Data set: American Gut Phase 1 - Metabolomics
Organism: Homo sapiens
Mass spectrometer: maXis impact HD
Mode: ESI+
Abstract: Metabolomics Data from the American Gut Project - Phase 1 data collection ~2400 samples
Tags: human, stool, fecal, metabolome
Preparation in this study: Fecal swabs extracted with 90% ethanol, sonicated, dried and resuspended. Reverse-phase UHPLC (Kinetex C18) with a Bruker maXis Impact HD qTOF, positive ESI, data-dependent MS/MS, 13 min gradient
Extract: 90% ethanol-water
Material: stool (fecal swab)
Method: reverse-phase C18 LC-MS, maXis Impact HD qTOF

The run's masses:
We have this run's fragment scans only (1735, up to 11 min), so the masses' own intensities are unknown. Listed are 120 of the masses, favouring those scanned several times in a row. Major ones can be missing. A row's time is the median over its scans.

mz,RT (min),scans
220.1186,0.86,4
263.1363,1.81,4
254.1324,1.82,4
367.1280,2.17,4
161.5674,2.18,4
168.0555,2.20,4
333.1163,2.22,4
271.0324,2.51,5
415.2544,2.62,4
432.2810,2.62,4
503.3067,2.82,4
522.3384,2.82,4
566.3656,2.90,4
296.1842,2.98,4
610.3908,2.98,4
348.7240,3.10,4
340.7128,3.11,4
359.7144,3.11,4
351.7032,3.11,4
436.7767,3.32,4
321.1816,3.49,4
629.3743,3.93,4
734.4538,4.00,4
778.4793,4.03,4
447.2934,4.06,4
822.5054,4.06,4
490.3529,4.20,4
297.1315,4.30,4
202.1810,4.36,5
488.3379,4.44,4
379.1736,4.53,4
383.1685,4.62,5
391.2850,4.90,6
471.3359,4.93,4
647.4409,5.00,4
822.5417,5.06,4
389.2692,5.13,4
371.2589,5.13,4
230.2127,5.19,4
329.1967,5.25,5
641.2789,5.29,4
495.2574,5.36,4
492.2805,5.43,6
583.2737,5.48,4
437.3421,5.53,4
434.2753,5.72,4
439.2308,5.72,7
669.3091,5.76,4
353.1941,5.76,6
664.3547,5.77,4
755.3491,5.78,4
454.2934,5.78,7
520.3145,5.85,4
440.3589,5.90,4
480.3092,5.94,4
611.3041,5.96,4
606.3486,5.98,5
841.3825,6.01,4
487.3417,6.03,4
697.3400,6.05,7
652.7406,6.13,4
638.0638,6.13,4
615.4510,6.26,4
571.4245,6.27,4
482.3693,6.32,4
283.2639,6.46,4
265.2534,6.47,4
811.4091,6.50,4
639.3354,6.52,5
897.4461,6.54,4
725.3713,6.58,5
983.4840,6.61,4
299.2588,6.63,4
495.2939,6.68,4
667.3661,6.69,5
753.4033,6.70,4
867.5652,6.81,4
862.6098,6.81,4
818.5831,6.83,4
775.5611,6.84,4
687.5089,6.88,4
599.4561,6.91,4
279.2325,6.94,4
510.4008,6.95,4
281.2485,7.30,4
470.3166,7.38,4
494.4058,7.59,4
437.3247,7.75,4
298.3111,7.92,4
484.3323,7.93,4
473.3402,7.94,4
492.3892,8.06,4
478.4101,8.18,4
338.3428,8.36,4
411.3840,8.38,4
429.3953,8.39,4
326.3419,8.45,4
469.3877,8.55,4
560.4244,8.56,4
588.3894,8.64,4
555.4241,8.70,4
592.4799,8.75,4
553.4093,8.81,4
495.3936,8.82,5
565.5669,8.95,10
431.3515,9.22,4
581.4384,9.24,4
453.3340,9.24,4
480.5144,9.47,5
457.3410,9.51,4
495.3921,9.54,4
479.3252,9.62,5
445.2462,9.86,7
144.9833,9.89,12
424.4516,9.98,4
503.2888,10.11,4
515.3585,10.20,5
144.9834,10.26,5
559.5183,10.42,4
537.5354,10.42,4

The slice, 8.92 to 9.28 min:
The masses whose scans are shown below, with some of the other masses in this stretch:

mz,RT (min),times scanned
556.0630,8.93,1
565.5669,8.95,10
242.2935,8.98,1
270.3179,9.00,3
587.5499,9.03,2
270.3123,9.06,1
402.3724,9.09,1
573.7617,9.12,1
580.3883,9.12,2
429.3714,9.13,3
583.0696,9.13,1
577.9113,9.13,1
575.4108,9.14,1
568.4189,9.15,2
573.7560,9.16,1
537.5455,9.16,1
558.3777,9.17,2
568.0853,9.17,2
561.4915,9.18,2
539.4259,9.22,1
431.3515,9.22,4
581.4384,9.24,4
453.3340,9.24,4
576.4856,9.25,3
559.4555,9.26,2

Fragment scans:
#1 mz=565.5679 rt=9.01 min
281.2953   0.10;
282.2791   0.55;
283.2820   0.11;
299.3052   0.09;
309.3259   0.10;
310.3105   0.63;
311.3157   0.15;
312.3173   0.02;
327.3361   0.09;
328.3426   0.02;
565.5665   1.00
[M+H]+ of C36H72N2O2; probably N-[2-(hexadecanoylamino)ethyl]octadecanamide, CCCCCCCCCCCCCCCCCC(=O)NCCNC(=O)CCCCCCCCCCCCCCC or a near isomer. Confidence 0.73. Class: Fatty Acyls.
Peak assignments: 565.5665 C36H73N2O2+ precursor; 327.3361 C20H43N2O+; 310.3105 C20H40NO+; 309.3259 C20H41N2+; 299.3052 C18H39N2O+; 282.2791 C18H36NO+; 281.2953 C18H37N2+

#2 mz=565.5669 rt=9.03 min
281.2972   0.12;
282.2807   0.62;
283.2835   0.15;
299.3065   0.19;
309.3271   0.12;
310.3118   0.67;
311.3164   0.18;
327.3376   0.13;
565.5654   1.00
Ion formula C36H73N2O2+; adduct and structure open.

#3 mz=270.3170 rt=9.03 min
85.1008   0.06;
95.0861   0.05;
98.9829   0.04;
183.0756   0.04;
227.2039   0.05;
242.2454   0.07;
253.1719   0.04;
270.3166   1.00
Ion formula probably C18H40N+. A better scan would help confirm this.

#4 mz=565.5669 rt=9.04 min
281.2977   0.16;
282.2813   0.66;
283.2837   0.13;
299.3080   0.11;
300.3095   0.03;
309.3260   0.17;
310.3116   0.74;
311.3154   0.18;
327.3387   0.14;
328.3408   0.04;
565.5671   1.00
Ion formula C36H73N2O2+; adduct and structure open. A better scan would help confirm this.

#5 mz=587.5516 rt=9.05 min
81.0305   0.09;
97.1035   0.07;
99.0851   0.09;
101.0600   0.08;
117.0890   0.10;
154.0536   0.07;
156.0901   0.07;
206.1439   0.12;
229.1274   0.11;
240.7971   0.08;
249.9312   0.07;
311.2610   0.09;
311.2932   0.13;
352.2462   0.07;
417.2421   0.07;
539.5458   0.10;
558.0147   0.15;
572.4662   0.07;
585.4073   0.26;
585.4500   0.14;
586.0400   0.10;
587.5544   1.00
Appears at about the same time as scan 1, and the two masses fit one molecule, C36H72N2O2, as [M+H]+ there and [M+Na]+ here. Without that clue: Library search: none. No formula scored well. Neutral losses: CH4S to 539.5458. Fragments with one fitting formula: 101.0600 C5H9O2+.

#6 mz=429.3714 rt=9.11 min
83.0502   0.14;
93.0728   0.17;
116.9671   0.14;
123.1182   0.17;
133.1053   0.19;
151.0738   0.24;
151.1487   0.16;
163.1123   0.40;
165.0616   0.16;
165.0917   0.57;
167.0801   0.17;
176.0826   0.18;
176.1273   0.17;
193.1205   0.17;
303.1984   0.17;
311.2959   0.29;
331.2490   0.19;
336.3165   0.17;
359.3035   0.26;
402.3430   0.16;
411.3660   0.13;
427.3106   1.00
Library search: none. No formula scored well. Fragments with one fitting formula: 165.0917 C10H13O2+, 163.1123 C11H15O+, 151.1487 C11H19+.

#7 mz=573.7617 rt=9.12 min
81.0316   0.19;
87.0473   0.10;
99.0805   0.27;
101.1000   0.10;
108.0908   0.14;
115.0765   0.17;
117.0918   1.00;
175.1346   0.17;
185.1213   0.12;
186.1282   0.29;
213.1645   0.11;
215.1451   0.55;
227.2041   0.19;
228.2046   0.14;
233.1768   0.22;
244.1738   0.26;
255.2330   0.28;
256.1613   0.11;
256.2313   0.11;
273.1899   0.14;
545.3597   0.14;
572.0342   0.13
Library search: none. No formula scored well. Fragments with one fitting formula: 99.0805 C6H11O+.

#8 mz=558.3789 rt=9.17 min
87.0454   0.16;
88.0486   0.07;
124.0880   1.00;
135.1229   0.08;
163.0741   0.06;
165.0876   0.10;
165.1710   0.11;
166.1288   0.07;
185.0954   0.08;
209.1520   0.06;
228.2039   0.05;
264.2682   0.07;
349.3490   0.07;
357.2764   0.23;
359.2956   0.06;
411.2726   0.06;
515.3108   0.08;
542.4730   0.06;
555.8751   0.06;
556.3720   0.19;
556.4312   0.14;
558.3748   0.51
Ion formula probably C33H52NO6+. Confidence 0.69.
Peak assignments: 558.3748 C33H52NO6+ precursor; 411.2726 C23H39O6+; 359.2956 C24H39O2+; 357.2764 C24H37O2+; 264.2682 C18H34N+; 209.1520 C13H21O2+; 185.0954 C13H13O+; 163.0741 C10H11O2+

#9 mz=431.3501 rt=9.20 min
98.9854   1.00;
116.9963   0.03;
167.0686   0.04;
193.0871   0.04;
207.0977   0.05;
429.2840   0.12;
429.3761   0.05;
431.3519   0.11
Ion formula probably C28H47O3+. A better scan would help confirm this. Some main peaks are unassigned, so the spectrum may be mixed.

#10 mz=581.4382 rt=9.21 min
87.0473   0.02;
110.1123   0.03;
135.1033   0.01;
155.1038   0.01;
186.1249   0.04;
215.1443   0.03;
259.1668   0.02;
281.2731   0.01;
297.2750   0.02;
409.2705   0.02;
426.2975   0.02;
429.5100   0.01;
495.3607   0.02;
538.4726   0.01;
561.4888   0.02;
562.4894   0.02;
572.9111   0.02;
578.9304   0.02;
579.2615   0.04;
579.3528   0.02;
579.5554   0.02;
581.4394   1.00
Ion formula probably C32H62NaO7+. This ion alone may not settle the call.

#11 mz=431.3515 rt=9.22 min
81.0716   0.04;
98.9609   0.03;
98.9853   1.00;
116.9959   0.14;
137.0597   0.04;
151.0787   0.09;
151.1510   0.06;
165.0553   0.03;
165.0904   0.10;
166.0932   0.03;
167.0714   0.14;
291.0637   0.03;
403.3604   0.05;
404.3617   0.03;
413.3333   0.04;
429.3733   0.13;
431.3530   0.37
Ion formula probably C28H47O3+. A better scan would help confirm this. Some main peaks are unassigned, so the spectrum may be mixed.

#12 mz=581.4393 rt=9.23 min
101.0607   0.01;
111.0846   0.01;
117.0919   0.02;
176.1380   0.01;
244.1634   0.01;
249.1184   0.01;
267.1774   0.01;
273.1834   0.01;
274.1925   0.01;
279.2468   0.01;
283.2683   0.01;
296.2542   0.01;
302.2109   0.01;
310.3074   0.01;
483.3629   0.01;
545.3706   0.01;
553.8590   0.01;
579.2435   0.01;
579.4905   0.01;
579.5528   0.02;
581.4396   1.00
Ion formula probably C32H62NaO7+. This ion alone may not settle the call.

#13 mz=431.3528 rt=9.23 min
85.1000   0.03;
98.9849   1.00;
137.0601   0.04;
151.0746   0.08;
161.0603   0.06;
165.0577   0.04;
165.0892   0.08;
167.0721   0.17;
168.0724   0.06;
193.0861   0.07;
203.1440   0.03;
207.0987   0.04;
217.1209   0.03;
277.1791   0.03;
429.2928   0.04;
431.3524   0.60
Ion formula probably C28H47O3+. A better scan would help confirm this. Some main peaks are unassigned, so the spectrum may be mixed.

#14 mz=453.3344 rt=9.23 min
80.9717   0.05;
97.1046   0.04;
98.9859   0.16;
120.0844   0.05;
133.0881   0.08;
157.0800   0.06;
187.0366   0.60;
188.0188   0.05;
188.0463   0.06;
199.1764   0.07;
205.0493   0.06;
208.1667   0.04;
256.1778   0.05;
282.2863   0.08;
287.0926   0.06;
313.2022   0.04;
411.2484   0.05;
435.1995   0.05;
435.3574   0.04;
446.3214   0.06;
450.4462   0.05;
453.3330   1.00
Ion formula C30H45O3+; adduct and structure open. A better scan would help confirm this.

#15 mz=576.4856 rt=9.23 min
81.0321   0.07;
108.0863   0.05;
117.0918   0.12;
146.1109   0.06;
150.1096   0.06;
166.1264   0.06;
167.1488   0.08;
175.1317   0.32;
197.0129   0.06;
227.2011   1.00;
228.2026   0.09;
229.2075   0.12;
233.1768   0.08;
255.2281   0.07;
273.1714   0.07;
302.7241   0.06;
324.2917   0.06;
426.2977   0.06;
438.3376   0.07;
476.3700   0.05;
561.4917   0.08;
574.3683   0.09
C32H66NO7+; most likely C32H62O7 as [M+NH4]+. No structure assigned. A better scan would help confirm this. Confidence 0.71.
Peak assignments: 227.2011 C14H27O2+; 175.1317 C9H19O3+
Ranked candidates for C32H62O7 [M+NH4]+: CCCCCCCCCCCC(=O)OCCOCCOCCOCCOC(=O)CCCCCCCCCCC, p=0.21; not listed, p=0.79

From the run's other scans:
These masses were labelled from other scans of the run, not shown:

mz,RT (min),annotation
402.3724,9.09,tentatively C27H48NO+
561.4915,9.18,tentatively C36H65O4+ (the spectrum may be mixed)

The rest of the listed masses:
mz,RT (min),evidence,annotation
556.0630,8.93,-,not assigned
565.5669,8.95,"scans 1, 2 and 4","likely N-[2-(hexadecanoylamino)ethyl]octadecanamide or an isomer, C36H72N2O2 [M+H]+, usually a lab contaminant"
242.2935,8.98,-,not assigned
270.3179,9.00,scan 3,tentatively C18H40N+
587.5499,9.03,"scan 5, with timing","probably [M+Na]+ of the molecule that gives 565.5669 (likely N-[2-(hexadecanoylamino)ethyl]octadecanamide or an isomer), usually a lab contaminant"
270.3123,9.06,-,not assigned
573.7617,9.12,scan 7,not assigned
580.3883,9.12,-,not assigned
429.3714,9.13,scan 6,not assigned
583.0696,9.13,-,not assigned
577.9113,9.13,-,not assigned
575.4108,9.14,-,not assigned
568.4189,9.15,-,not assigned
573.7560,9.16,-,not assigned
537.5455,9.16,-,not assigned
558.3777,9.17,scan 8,tentatively C33H52NO6+
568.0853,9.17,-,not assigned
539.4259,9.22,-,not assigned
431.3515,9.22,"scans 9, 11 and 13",tentatively C28H47O3+ (the spectrum may be mixed)
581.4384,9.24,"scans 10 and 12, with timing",probably [M+Na]+ of the molecule that gives 576.4856 (C32H62O7)
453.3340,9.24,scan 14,probably C30H45O3+
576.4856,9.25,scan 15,probably C32H62O7 [M+NH4]+
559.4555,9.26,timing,probably [M+H]+ of the molecule that gives 576.4856 (C32H62O7)

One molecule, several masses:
- At 8.95 min, 2 masses probably come from one molecule, likely N-[2-(hexadecanoylamino)ethyl]octadecanamide or an isomer (C36H72N2O2), usually a lab contaminant: 565.5669 [M+H]+ and 587.5499 [M+Na]+.
- At 9.25 min, 3 masses probably come from one molecule, C32H62O7: 576.4856 [M+NH4]+, 559.4555 [M+H]+ and 581.4384 [M+Na]+.